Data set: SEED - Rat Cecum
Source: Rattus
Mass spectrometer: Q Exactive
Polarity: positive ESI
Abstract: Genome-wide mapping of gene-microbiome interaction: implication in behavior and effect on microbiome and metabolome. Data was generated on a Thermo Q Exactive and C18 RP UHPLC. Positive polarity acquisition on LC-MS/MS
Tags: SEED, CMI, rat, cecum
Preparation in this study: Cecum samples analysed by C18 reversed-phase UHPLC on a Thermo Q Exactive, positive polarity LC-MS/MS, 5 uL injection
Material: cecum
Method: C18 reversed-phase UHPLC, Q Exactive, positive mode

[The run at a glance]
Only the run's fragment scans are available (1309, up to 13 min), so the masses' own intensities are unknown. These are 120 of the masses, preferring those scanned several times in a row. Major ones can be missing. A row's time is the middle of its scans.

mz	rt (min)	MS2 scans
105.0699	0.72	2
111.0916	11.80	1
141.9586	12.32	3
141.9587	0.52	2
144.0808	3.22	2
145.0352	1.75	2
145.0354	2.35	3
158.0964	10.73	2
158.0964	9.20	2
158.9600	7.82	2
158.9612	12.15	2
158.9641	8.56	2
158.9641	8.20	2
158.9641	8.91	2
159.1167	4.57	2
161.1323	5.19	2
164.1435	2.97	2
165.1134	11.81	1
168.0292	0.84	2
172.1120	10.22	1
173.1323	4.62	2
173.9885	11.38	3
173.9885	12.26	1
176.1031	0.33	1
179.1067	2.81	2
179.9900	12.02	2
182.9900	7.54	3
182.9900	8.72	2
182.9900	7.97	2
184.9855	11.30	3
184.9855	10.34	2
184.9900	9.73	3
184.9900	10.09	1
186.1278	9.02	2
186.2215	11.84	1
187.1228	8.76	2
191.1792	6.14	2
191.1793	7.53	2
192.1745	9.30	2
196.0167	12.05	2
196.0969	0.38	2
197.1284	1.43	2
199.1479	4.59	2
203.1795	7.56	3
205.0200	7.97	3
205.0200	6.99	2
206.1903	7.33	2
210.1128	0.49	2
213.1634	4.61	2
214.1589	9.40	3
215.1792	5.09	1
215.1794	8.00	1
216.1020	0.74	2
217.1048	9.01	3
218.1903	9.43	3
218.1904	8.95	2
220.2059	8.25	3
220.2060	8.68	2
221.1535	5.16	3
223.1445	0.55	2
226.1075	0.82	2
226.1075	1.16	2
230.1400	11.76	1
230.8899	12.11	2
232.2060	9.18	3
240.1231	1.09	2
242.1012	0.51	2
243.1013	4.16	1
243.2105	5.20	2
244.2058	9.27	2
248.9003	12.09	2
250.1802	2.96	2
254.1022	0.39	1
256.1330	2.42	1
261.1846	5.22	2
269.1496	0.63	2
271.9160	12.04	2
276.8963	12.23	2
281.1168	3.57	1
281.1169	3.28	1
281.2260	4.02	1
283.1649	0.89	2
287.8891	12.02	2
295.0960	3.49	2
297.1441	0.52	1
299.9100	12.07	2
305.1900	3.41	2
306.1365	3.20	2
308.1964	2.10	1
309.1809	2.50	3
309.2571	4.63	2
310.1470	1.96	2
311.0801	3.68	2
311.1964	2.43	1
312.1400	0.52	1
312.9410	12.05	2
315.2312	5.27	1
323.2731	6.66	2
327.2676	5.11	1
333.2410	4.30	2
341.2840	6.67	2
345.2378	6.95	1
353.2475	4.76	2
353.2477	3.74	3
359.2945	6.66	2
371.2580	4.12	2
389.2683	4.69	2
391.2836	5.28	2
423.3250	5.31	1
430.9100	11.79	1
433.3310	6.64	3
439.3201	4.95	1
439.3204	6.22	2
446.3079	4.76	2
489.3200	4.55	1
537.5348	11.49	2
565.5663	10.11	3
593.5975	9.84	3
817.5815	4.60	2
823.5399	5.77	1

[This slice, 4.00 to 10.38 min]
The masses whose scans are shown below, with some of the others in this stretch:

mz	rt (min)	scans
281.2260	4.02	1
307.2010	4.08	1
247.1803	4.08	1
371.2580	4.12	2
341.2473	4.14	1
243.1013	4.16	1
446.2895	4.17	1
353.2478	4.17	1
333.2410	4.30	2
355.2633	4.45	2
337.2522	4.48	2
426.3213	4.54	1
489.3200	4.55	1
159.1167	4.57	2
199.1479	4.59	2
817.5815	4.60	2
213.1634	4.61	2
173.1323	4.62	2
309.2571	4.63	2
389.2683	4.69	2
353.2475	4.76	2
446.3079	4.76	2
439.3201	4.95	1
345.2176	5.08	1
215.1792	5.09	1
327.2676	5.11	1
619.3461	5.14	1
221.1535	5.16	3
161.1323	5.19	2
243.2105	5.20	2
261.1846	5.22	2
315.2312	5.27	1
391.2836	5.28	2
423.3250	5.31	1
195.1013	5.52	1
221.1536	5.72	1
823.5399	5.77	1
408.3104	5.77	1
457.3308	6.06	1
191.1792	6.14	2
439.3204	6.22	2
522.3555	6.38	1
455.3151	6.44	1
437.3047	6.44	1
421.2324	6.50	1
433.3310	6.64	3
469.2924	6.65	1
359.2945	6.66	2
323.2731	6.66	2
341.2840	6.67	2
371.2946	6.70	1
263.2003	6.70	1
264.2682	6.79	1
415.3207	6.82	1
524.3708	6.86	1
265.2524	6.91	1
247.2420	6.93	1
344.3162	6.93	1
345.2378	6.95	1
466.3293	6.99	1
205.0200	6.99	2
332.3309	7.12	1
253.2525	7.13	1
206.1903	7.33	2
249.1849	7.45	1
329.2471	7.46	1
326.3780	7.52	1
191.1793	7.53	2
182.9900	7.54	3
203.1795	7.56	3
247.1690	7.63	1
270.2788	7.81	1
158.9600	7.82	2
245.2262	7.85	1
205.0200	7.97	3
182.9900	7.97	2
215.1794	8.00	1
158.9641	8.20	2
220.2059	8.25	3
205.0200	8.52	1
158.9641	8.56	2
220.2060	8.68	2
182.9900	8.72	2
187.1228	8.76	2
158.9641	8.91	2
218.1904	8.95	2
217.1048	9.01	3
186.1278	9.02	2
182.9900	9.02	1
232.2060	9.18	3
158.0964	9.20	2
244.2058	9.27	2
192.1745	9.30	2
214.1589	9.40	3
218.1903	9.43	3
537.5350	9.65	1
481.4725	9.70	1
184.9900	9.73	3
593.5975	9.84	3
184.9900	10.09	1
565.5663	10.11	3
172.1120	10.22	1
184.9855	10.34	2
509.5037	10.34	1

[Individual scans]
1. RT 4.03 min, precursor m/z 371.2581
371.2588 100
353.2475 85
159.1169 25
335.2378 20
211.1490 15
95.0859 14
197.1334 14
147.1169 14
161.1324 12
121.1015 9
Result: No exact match. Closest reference: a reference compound, CC(C=CC(=O)O)C1CCC2C3C(O)CC4CC(O)CCC4(C)C3CCC12C ([M+H-H2O]+ 373.2737), shifted by -2.0157 (-H2). That gives C24H35O3+. Treat the relationship as a lead only.
Peaks: 95.0859: C7H11+; 121.1015: C9H13+; 147.1169: C11H15+; 159.1169: C12H15+; 161.1324: C12H17+; 211.1490: C16H19+; 335.2378: C24H31O+ loss of 2 H2O; 353.2475: C24H33O2+ loss of H2O; 371.2588: C24H35O3+ precursor

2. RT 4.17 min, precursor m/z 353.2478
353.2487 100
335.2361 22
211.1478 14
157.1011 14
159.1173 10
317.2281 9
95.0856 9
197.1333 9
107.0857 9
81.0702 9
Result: Composition C24H33O2+; not identified further. Likely class: Steroids and steroid derivatives.
Peaks: 81.0702: C6H9+; 95.0856: C7H11+; 107.0857: C8H11+; 157.1011: C12H13+; 159.1173: C12H15+; 197.1333: C15H17+; 211.1478: C16H19+; 335.2361: C24H31O+ loss of H2O; 353.2487: C24H33O2+ precursor

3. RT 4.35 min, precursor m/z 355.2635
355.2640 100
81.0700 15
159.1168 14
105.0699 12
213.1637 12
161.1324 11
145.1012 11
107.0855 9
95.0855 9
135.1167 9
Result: Composition C24H35O2+; not identified further. Likely class: Steroids and steroid derivatives.
Peaks: 81.0700: C6H9+; 95.0855: C7H11+; 105.0699: C8H9+; 107.0855: C8H11+; 135.1167: C10H15+; 145.1012: C11H13+; 159.1168: C12H15+; 161.1324: C12H17+; 213.1637: C16H21+; 355.2640: C24H35O2+ precursor

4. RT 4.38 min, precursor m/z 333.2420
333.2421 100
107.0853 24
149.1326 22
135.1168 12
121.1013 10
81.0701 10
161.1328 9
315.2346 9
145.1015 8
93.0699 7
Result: Composition C21H33O3+; not identified further.
Peaks: 81.0701: C6H9+; 93.0699: C7H9+; 107.0853: C8H11+; 121.1013: C9H13+; 135.1168: C10H15+; 145.1015: C11H13+; 149.1326: C11H17+; 161.1328: C12H17+; 333.2421: C21H33O3+ precursor

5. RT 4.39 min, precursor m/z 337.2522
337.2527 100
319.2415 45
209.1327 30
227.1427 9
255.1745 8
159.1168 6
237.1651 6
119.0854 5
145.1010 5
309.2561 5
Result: Composition C24H33O+; not identified further.
Peaks: 119.0854: C9H11+; 145.1010: C11H13+; 159.1168: C12H15+; 209.1327: C16H17+; 227.1427: C16H19O+; 255.1745: C18H23O+ loss of C6H10; 319.2415: C24H31+ loss of H2O; 337.2527: C24H33O+ precursor

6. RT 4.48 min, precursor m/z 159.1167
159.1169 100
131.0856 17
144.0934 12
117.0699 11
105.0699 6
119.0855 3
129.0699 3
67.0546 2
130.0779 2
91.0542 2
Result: Composition C12H15+; not identified further.
Peaks: 67.0546: C5H7+ loss of C7H8; 91.0542: C7H7+ loss of C5H8; 105.0699: C8H9+ loss of C4H6; 117.0699: C9H9+ loss of C3H6; 119.0855: C9H11+ loss of C3H4; 129.0699: C10H9+ loss of C2H6; 130.0779: C10H10+•; 131.0856: C10H11+ loss of C2H4; 144.0934: C11H12+•; 159.1169: C12H15+ precursor

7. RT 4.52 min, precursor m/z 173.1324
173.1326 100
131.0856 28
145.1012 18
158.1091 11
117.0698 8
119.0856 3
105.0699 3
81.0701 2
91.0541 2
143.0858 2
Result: Composition C13H17+; not identified further.
Peaks: 81.0701: C6H9+ loss of C7H8; 91.0541: C7H7+ loss of C6H10; 105.0699: C8H9+ loss of C5H8; 117.0698: C9H9+ loss of C4H8; 119.0856: C9H11+ loss of C4H6; 131.0856: C10H11+ loss of C3H6; 143.0858: C11H11+ loss of C2H6; 145.1012: C11H13+ loss of C2H4; 158.1091: C12H14+•; 173.1326: C13H17+ precursor

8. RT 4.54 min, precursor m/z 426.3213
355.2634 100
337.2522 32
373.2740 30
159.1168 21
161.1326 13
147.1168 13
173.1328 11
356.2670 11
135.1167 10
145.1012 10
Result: [M+NH4]+ of C24H40O5, probably Muricholic acid, CC(CCC(=O)O)C1CCC2C3C(O)C(O)C4CC(O)CCC4(C)C3CCC12C. Likely class: Steroids and steroid derivatives.
Structure candidates for C24H40O5 [M+NH4]+, most likely first: 0.73 Muricholic acid, CC(CCC(=O)O)C1CCC2C3C(O)C(O)C4CC(O)CCC4(C)C3CCC12C; 0.05 CC(CCC(=O)O)C1CCC2C3C(O)CC4CC(O)CCC4(C)C3C(O)CC12C; 0.22 not listed
Peaks: 135.1167: C10H15+; 145.1012: C11H13+; 147.1168: C11H15+; 159.1168: C12H15+; 161.1326: C12H17+; 173.1328: C13H17+; 337.2522: C24H33O+; 355.2634: C24H35O2+; 373.2740: C24H37O3+ loss of 2 H2O + NH3

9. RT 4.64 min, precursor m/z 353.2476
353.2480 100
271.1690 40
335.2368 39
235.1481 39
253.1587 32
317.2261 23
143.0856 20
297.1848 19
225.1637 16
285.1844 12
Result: Composition C24H33O2+; not identified further. Likely class: Steroids and steroid derivatives.
Peaks: 143.0856: C11H11+; 225.1637: C17H21+; 235.1481: C18H19+; 253.1587: C18H21O+; 271.1690: C18H23O2+ loss of C6H10; 285.1844: C19H25O2+ loss of C5H8; 297.1848: C20H25O2+ loss of C4H8; 317.2261: C24H29+ loss of 2 H2O; 335.2368: C24H31O+ loss of H2O; 353.2480: C24H33O2+ precursor

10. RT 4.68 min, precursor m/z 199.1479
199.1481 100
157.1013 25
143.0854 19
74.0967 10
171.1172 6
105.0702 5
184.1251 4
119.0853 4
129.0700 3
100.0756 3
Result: Composition C15H19+; not identified further.
Peaks: 105.0702: C8H9+ loss of C7H10; 119.0853: C9H11+ loss of C6H8; 129.0700: C10H9+ loss of C5H10; 143.0854: C11H11+ loss of C4H8; 157.1013: C12H13+ loss of C3H6; 171.1172: C13H15+ loss of C2H4; 184.1251: C14H16+•; 199.1481: C15H19+ precursor

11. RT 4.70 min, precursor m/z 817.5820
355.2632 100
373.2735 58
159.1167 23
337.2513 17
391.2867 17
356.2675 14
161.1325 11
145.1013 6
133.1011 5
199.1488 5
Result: Comes out with scan 8, and the two masses fit one molecule, C24H40O5, as [M+NH4]+ there and [2M+H]+ here. So this ion is probably C48H81O10+.
Peaks: 133.1011: C10H13+; 145.1013: C11H13+; 159.1167: C12H15+; 161.1325: C12H17+; 199.1488: C15H19+; 337.2513: C24H33O+; 355.2632: C24H35O2+; 373.2735: C24H37O3+

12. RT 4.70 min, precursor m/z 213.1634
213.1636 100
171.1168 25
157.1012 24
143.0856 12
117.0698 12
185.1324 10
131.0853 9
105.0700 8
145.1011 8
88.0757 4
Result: Composition C16H21+; not identified further.
Peaks: 105.0700: C8H9+; 117.0698: C9H9+ loss of C7H12; 131.0853: C10H11+ loss of C6H10; 143.0856: C11H11+ loss of C5H10; 145.1011: C11H13+ loss of C5H8; 157.1012: C12H13+ loss of C4H8; 171.1168: C13H15+ loss of C3H6; 185.1324: C14H17+ loss of C2H4; 213.1636: C16H21+ precursor

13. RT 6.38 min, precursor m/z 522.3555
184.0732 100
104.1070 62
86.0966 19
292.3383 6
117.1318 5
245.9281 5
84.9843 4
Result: Fragments are those of a lysophosphatidylcholine. Mass fits LPC 18:1, C26H52NO7P, as [M+H]+.
Peaks: 86.0966: C5H12N+; 104.1070: C5H14NO+; 184.0732: C5H15NO4P+

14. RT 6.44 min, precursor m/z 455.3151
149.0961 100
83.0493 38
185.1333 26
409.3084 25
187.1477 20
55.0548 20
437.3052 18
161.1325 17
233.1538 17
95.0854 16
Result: Composition C29H43O4+; not identified further.
Peaks: 55.0548: C4H7+; 83.0493: C5H7O+; 95.0854: C7H11+; 149.0961: C10H13O+; 161.1325: C12H17+; 185.1333: C14H17+; 187.1477: C14H19+; 233.1538: C15H21O2+; 409.3084: C28H41O2+ loss of CH2O2; 437.3052: C29H41O3+ loss of H2O

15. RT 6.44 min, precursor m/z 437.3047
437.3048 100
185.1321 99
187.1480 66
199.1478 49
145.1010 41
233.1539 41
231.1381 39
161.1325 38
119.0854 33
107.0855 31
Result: Composition C29H41O3+; not identified further.
Peaks: 107.0855: C8H11+; 119.0854: C9H11+; 145.1010: C11H13+; 161.1325: C12H17+; 185.1321: C14H17+; 187.1480: C14H19+; 199.1478: C15H19+; 231.1381: C15H19O2+; 233.1539: C15H21O2+; 437.3048: C29H41O3+ precursor

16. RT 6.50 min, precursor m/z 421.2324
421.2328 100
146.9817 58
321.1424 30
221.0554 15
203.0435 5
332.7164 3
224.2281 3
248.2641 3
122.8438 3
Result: C18H39NaO7P+; most likely C18H39O7P as [M+Na]+. No structure assigned. Likely class: Organic phosphoric acids and derivatives.
Structure candidates for C18H39O7P [M+Na]+, most likely first: 0.17 Tri(butoxyethyl)phosphate, CCCCOCCOP(=O)(OCCOCCCC)OCCOCCCC; 0.83 not listed
Peaks: 146.9817: C2H5NaO4P+; 203.0435: C6H13NaO4P+; 221.0554: C6H15NaO5P+; 321.1424: C12H27NaO6P+; 421.2328: C18H39NaO7P+ precursor

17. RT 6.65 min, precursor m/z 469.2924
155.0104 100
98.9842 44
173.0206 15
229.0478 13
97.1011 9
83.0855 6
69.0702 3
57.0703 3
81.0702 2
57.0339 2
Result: Lipid LPG O-16:1 (C22H45O8P, [M+H]+); chains and positions are not fixed.
Peaks: 83.0855: C6H11+; 97.1011: C7H13+; 98.9842: H4O4P+; 155.0104: C3H8O5P+; 173.0206: C3H10O6P+; 229.0478: C6H14O7P+

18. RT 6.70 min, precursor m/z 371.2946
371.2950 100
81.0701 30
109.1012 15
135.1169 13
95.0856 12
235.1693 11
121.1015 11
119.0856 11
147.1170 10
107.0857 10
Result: Composition C25H39O2+; not identified further.
Structure candidates, most likely first: 0.13 COC(=O)CCC(C)C1CCC2C3CCC4C=CCCC4(C)C3CC(O)C12C as [M+H-H2O]+; 0.08 CC(CCC(=O)O)C1CCC2C3C(CCC12C)C1(C)CCC(O)CC1CC3(C)O as [M+H-2H2O]+; 0.04 C#CC1CCC2(C)C(CCC3C4CCC(CCCC(=O)O)C4(C)CCC32)C1 as [M+H]+; 0.75 not listed
Peaks: 81.0701: C6H9+; 95.0856: C7H11+; 107.0857: C8H11+; 109.1012: C8H13+; 119.0856: C9H11+; 121.1015: C9H13+; 135.1169: C10H15+; 147.1170: C11H15+; 235.1693: C15H23O2+; 371.2950: C25H39O2+ precursor

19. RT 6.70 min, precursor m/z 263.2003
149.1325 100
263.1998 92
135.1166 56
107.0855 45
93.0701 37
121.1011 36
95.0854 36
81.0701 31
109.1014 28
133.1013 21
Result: Composition C17H27O2+; not identified further.
Peaks: 81.0701: C6H9+; 93.0701: C7H9+; 95.0854: C7H11+; 107.0855: C8H11+; 109.1014: C8H13+; 121.1011: C9H13+; 133.1013: C10H13+; 135.1166: C10H15+; 149.1325: C11H17+; 263.1998: C17H27O2+ precursor

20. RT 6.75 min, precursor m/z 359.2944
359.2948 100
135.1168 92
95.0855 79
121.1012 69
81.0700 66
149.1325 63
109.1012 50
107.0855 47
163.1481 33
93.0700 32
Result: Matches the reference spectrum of Lithocholic acid. Formula C24H40O3, ion [M+H-H2O]+, structure CC(CCC(=O)O)C1CCC2C3CCC4CC(O)CCC4(C)C3CCC12C.
Peaks: 81.0700: C6H9+; 93.0700: C7H9+; 95.0855: C7H11+; 107.0855: C8H11+; 109.1012: C8H13+; 121.1012: C9H13+; 135.1168: C10H15+; 149.1325: C11H17+; 163.1481: C12H19+; 359.2948: C24H39O2+ precursor

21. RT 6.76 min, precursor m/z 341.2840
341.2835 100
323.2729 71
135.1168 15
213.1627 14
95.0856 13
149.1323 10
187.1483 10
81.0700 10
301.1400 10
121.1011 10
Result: Elutes with scan 20, and together they fit one molecule, C24H40O3, as [M+H-H2O]+ there and [M+H-2H2O]+ here. So this ion is probably C24H37O+.
Structure candidates, most likely first: 0.04 CC(CCC=O)C1CCC2C3CCC4CC(O)CCC4(C)C3=CCC12C as [M+H-H2O]+; 0.03 CC(=O)CCCC1CCC2C3CC=C4CC(O)CCC4(C)C3CCC12C as [M+H-H2O]+; 0.03 Lithocholic acid, CC(CCC(=O)O)C1CCC2C3CCC4CC(O)CCC4(C)C3CCC12C as [M+H-2H2O]+; 0.90 not listed
Peaks: 81.0700: C6H9+; 95.0856: C7H11+; 121.1011: C9H13+; 135.1168: C10H15+; 149.1323: C11H17+; 187.1483: C14H19+; 323.2729: C24H35+ loss of H2O; 341.2835: C24H37O+ precursor

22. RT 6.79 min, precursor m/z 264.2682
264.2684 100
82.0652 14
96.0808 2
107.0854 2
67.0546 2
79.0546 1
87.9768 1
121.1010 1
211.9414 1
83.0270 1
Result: Composition C18H34N+; not identified further.
Peaks: 67.0546: C5H7+; 79.0546: C6H7+; 82.0652: C5H8N+; 96.0808: C6H10N+; 107.0854: C8H11+; 121.1010: C9H13+; 264.2684: C18H34N+ precursor

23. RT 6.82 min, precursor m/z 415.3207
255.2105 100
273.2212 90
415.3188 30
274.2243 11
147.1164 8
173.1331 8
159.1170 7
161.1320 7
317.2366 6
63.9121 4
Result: Composition C27H43O3+; not identified further.
Peaks: 147.1164: C11H15+; 159.1170: C12H15+; 161.1320: C12H17+; 173.1331: C13H17+; 255.2105: C19H27+; 273.2212: C19H29O+; 415.3188: C27H43O3+ precursor

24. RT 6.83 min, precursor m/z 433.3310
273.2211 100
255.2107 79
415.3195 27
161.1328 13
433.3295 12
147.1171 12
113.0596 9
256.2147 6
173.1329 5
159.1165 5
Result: Composition C27H45O4+; not identified further.
Peaks: 113.0596: C6H9O2+; 147.1171: C11H15+; 159.1165: C12H15+; 161.1328: C12H17+; 173.1329: C13H17+; 255.2107: C19H27+; 273.2211: C19H29O+; 415.3195: C27H43O3+ loss of H2O; 433.3295: C27H45O4+ precursor

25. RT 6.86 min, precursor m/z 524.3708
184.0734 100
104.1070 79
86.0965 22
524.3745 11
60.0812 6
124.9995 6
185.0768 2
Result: lysophosphatidylcholine; LPC 18:0; C26H54NO7P; [M+H]+.
Peaks: 60.0812: C3H10N+; 86.0965: C5H12N+; 104.1070: C5H14NO+; 124.9995: C2H6O4P+; 184.0734: C5H15NO4P+; 524.3745: C26H55NO7P+ precursor

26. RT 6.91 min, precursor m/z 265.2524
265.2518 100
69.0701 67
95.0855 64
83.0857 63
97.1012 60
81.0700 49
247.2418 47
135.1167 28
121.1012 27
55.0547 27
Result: C18H34O2, seen as [M+H-H2O]+: FA 18:1. Double-bond position and branching are not determined.
Peaks: 55.0547: C4H7+; 69.0701: C5H9+; 81.0700: C6H9+; 83.0857: C6H11+; 95.0855: C7H11+; 97.1012: C7H13+; 121.1012: C9H13+; 135.1167: C10H15+; 247.2418: C18H31+ loss of H2O; 265.2518: C18H33O+ precursor

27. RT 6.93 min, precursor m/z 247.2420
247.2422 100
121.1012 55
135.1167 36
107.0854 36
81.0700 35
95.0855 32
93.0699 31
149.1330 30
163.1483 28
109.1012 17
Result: Elutes with scan 26, and the two masses fit one molecule, C18H34O2, as [M+H-H2O]+ there and [M+H-2H2O]+ here. So this ion is probably C18H31+.
Peaks: 81.0700: C6H9+; 93.0699: C7H9+; 95.0855: C7H11+; 107.0854: C8H11+; 109.1012: C8H13+; 121.1012: C9H13+; 135.1167: C10H15+; 149.1330: C11H17+ loss of C7H14; 163.1483: C12H19+ loss of C6H12; 247.2422: C18H31+ precursor

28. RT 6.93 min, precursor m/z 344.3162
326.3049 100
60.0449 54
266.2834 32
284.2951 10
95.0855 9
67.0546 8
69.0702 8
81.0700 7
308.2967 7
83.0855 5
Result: Lipid Cer 20:0;O2 (C20H41NO3, [M+H]+); chains and positions are not fixed.
Peaks: 60.0449: C2H6NO+; 67.0546: C5H7+; 69.0702: C5H9+; 81.0700: C6H9+; 83.0855: C6H11+; 95.0855: C7H11+; 266.2834: C18H36N+ loss of C2H6O3; 284.2951: C18H38NO+ loss of C2H4O2; 326.3049: C20H40NO2+ loss of H2O

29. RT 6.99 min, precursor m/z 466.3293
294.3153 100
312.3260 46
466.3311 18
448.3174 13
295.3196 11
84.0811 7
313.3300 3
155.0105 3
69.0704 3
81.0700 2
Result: C23H49NO6P+; most likely C23H48NO6P as [M+H]+. No structure assigned. Likely class: Glycerophospholipids.
Structure candidates for C23H48NO6P [M+H]+, most likely first: 0.09 CCCCCCCCC=CCCCCCCCCNCCOP(=O)(O)OCC(O)CO (in silico); 0.91 not listed
Peaks: 84.0811: C5H10N+; 294.3153: C20H40N+; 312.3260: C20H42NO+; 448.3174: C23H47NO5P+ loss of H2O; 466.3311: C23H49NO6P+ precursor

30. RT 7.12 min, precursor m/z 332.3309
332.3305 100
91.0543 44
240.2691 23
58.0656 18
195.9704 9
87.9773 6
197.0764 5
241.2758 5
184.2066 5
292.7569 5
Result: Benzyl-dimethyl-tetradecylammonium, CCCCCCCCCCCCCC[N+](C)(C)Cc1ccccc1 or a close isomer (C23H42N, [M]+). Likely class: Benzene and substituted derivatives.
Peaks: 58.0656: C3H8N+; 91.0543: C7H7+; 184.2066: C12H26N+; 240.2691: C16H34N+ loss of C7H8; 332.3305: C23H42N+ precursor

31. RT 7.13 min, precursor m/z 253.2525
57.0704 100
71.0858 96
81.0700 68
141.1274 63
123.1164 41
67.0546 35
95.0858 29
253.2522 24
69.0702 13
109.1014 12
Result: Composition C17H33O+; not identified further. Likely class: Fatty Acyls.
Peaks: 57.0704: C4H9+; 67.0546: C5H7+; 69.0702: C5H9+; 71.0858: C5H11+; 81.0700: C6H9+; 95.0858: C7H11+; 109.1014: C8H13+; 123.1164: C9H15+; 141.1274: C9H17O+; 253.2522: C17H33O+ precursor

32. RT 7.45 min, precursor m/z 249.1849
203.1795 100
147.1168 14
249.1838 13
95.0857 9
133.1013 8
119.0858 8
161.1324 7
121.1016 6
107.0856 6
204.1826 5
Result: C16H25O2+; most likely C16H24O2 as [M+H]+. No structure assigned.
Structure candidates for C16H24O2 [M+H]+, most likely first: 0.06 CC1(C)CCCC2(C)C3CCOC(=O)C3=CCC12; 0.04 CC1=CCC2C(C)(C)CCCC23C(=O)OCCC13; 0.03 CC(C)C1CCC2(C)C(C)CC=C3C(=O)OC1C32; 0.87 not listed
Peaks: 95.0857: C7H11+; 107.0856: C8H11+; 119.0858: C9H11+; 121.1016: C9H13+; 133.1013: C10H13+; 147.1168: C11H15+; 161.1324: C12H17+ loss of C4H8O2; 203.1795: C15H23+ loss of CH2O2; 249.1838: C16H25O2+ precursor

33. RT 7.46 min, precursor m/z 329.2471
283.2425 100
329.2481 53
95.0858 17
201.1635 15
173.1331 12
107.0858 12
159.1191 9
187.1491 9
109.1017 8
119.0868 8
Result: Composition C22H33O2+; not identified further.
Structure candidates for C22H32O2 [M+H]+, most likely first: 0.06 C=C(C(=O)O)C1=CCC2C3CCC4CCCCC4(C)C3CCC12C; 0.06 CC1C(=O)OC2CC3C4CCC5CC=CCC5(C)C4CCC3(C)C21; 0.88 not listed
Peaks: 95.0858: C7H11+; 107.0858: C8H11+; 109.1017: C8H13+; 173.1331: C13H17+; 187.1491: C14H19+; 201.1635: C15H21+; 283.2425: C21H31+ loss of CH2O2; 329.2481: C22H33O2+ precursor

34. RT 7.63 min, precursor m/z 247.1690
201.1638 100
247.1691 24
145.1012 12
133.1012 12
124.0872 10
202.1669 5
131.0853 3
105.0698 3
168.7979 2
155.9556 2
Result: C16H23O2+; most likely C16H22O2 as [M+H]+. No structure assigned.
Structure candidates for C16H22O2 [M+H]+, most likely first: 0.12 2-[4-[(1R,2R)-2-methylcyclohexyl]phenyl]propanoic acid, CC(C(=O)O)c1ccc(C2CCCCC2C)cc1; 0.88 not listed
Peaks: 133.1012: C10H13+; 145.1012: C11H13+; 201.1638: C15H21+ loss of CH2O2; 247.1691: C16H23O2+ precursor

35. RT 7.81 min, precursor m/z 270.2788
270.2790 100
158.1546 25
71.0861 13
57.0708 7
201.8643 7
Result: C17H36NO+; most likely C17H35NO as [M+H]+. No structure assigned.
Structure candidates for C17H35NO [M+H]+, most likely first: 0.28 N,N-bis(2-ethylhexyl)formamide, CCCCC(CC)CN(C=O)CC(CC)CCCC; 0.06 N,N-dioctylformamide, CCCCCCCCN(C=O)CCCCCCCC; 0.04 N-octylnonanamide, CCCCCCCCNC(=O)CCCCCCCC; 0.62 not listed
Peaks: 57.0708: C4H9+; 71.0861: C5H11+; 158.1546: C9H20NO+; 270.2790: C17H36NO+ precursor

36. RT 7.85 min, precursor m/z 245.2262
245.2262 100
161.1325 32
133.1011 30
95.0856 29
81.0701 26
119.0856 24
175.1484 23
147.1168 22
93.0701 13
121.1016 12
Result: Composition C18H29+; not identified further.
Peaks: 81.0701: C6H9+; 93.0701: C7H9+; 95.0856: C7H11+; 119.0856: C9H11+; 121.1016: C9H13+; 133.1011: C10H13+; 147.1168: C11H15+ loss of C7H14; 161.1325: C12H17+ loss of C6H12; 175.1484: C13H19+ loss of C5H10; 245.2262: C18H29+ precursor

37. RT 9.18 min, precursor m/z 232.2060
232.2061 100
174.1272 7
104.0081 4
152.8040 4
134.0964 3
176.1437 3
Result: Composition C16H26N+; not identified further.
Structure candidates for C16H25N [M+H]+, most likely first: 0.05 N-[2,6-di(propan-2-yl)phenyl]-2-methylpropan-1-imine, CC(C)C=Nc1c(C(C)C)cccc1C(C)C; 0.04 2,2,4,7-tetramethyl-1-propyl-3,4-dihydroquinoline, CCCN1c2cc(C)ccc2C(C)CC1(C)C; 0.04 2,2,4,7-tetramethyl-1-propan-2-yl-3,4-dihydroquinoline, Cc1ccc2c(c1)N(C(C)C)C(C)(C)CC2C; 0.87 not listed
Peaks: 134.0964: C9H12N+ loss of C7H14; 174.1272: C12H16N+ loss of C4H10; 176.1437: C12H18N+ loss of C4H8; 232.2061: C16H26N+ precursor

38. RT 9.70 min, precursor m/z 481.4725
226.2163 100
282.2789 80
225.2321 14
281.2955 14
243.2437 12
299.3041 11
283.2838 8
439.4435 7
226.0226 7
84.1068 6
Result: C30H61N2O2+; most likely C30H60N2O2 as [M+H]+. No structure assigned.
Structure candidates for C30H60N2O2 [M+H]+, most likely first: 0.18 CCCCCCCCCCCCCCCC(=O)NCCNC(=O)CCCCCCCCCCC (in silico); 0.82 not listed
Peaks: 225.2321: C14H29N2+; 226.2163: C14H28NO+; 243.2437: C14H31N2O+; 281.2955: C18H37N2+; 282.2789: C18H36NO+

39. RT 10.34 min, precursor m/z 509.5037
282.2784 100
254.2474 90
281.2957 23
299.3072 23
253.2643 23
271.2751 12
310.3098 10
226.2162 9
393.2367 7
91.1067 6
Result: C32H65N2O2+; most likely C32H64N2O2 as [M+H]+. No structure assigned. Likely class: Fatty Acyls.
Structure candidates for C32H64N2O2 [M+H]+, most likely first: 0.50 N-[2-(tetradecanoylamino)ethyl]hexadecanamide, CCCCCCCCCCCCCCCC(=O)NCCNC(=O)CCCCCCCCCCCCC; 0.50 not listed
Peaks: 226.2162: C14H28NO+; 253.2643: C16H33N2+; 254.2474: C16H32NO+; 271.2751: C16H35N2O+; 281.2957: C18H37N2+; 282.2784: C18H36NO+; 310.3098: C20H40NO+

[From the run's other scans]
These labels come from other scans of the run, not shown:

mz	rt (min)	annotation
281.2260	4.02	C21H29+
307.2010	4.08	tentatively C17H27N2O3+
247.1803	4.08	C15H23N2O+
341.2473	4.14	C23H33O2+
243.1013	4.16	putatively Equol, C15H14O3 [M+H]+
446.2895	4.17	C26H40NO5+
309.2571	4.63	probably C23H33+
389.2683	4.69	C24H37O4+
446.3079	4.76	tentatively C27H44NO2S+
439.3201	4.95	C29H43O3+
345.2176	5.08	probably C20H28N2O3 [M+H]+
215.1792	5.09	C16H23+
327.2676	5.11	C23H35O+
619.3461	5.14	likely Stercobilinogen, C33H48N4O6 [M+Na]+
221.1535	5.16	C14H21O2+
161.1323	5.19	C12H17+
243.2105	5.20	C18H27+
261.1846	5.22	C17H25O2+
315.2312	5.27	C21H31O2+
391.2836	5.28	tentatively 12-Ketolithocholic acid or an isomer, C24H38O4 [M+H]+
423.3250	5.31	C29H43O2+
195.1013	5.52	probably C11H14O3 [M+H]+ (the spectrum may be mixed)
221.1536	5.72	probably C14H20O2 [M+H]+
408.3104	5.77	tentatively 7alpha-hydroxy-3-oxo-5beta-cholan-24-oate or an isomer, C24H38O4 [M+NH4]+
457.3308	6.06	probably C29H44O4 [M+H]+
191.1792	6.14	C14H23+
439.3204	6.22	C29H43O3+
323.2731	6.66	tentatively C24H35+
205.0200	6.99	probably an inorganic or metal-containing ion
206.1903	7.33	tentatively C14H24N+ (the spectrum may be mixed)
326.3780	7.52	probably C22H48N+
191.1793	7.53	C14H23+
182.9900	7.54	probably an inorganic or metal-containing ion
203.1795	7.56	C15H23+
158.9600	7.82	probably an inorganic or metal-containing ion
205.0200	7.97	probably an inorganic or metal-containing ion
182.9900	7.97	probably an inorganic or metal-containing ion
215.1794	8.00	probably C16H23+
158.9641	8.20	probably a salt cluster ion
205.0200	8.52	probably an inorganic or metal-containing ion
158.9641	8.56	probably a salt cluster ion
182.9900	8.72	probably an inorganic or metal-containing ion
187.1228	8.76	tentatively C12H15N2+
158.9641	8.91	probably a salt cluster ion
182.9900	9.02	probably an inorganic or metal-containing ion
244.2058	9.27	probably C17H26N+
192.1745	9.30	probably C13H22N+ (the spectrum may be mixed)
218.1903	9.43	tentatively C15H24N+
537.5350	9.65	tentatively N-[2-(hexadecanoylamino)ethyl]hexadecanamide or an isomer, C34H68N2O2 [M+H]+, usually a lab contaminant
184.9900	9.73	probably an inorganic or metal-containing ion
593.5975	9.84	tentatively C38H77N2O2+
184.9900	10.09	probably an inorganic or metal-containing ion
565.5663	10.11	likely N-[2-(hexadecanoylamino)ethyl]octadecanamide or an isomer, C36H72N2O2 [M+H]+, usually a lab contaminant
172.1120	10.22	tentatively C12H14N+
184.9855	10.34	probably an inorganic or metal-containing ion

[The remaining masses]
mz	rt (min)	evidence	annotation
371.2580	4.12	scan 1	C24H35O3+
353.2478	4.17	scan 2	C24H33O2+
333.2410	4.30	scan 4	C21H33O3+
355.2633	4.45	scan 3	C24H35O2+
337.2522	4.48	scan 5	C24H33O+
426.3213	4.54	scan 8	likely Muricholic acid, C24H40O5 [M+NH4]+
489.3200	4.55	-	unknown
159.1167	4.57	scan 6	C12H15+
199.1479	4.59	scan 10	C15H19+
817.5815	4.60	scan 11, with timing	probably [2M+H]+ of the molecule that gives 426.3213 (likely Muricholic acid)
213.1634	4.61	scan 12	C16H21+
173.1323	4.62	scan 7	C13H17+
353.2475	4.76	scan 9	C24H33O2+
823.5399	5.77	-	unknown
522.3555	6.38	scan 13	LPC 18:1, C26H52NO7P [M+H]+
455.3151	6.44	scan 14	C29H43O4+
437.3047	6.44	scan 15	C29H41O3+
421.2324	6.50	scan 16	probably C18H39O7P [M+Na]+
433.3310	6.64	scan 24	C27H45O4+
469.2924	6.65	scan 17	LPG O-16:1, C22H45O8P [M+H]+
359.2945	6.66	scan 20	putatively Lithocholic acid, C24H40O3 [M+H-H2O]+
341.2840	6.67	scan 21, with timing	probably [M+H-2H2O]+ of the molecule that gives 359.2945 (putatively Lithocholic acid)
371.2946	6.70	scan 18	C25H39O2+
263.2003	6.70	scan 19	C17H27O2+
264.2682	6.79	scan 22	C18H34N+
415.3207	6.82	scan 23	C27H43O3+
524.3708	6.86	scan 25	LPC 18:0, C26H54NO7P [M+H]+
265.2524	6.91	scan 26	putatively FA 18:1, C18H34O2 [M+H-H2O]+
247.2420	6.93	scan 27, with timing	probably [M+H-2H2O]+ of the molecule that gives 265.2524 (putatively FA 18:1)
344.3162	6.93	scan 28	Cer 20:0;O2, C20H41NO3 [M+H]+
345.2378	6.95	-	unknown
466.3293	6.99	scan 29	probably C23H48NO6P [M+H]+
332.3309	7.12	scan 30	Benzyl-dimethyl-tetradecylammonium or an isomer, C23H42N [M]+, usually a lab contaminant
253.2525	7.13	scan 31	C17H33O+
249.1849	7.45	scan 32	probably C16H24O2 [M+H]+
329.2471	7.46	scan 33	C22H33O2+
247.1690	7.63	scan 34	probably C16H22O2 [M+H]+
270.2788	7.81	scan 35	probably C17H35NO [M+H]+
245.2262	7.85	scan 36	C18H29+
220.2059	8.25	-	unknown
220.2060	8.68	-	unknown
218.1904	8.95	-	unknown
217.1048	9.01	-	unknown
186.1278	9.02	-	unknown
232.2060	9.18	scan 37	C16H26N+
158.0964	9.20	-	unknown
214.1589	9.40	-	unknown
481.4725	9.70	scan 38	probably C30H60N2O2 [M+H]+
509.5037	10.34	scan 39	probably C32H64N2O2 [M+H]+

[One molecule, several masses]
- At 4.54 min, 2 masses probably come from one molecule, likely Muricholic acid (C24H40O5): 426.3213 [M+NH4]+ and 817.5815 [2M+H]+.
- At 6.66 min, 2 masses probably come from one molecule, putatively Lithocholic acid (C24H40O3): 359.2945 [M+H-H2O]+ and 341.2840 [M+H-2H2O]+.
- At 6.91 min, 2 masses probably come from one molecule, putatively FA 18:1 (C18H34O2): 265.2524 [M+H-H2O]+ and 247.2420 [M+H-2H2O]+.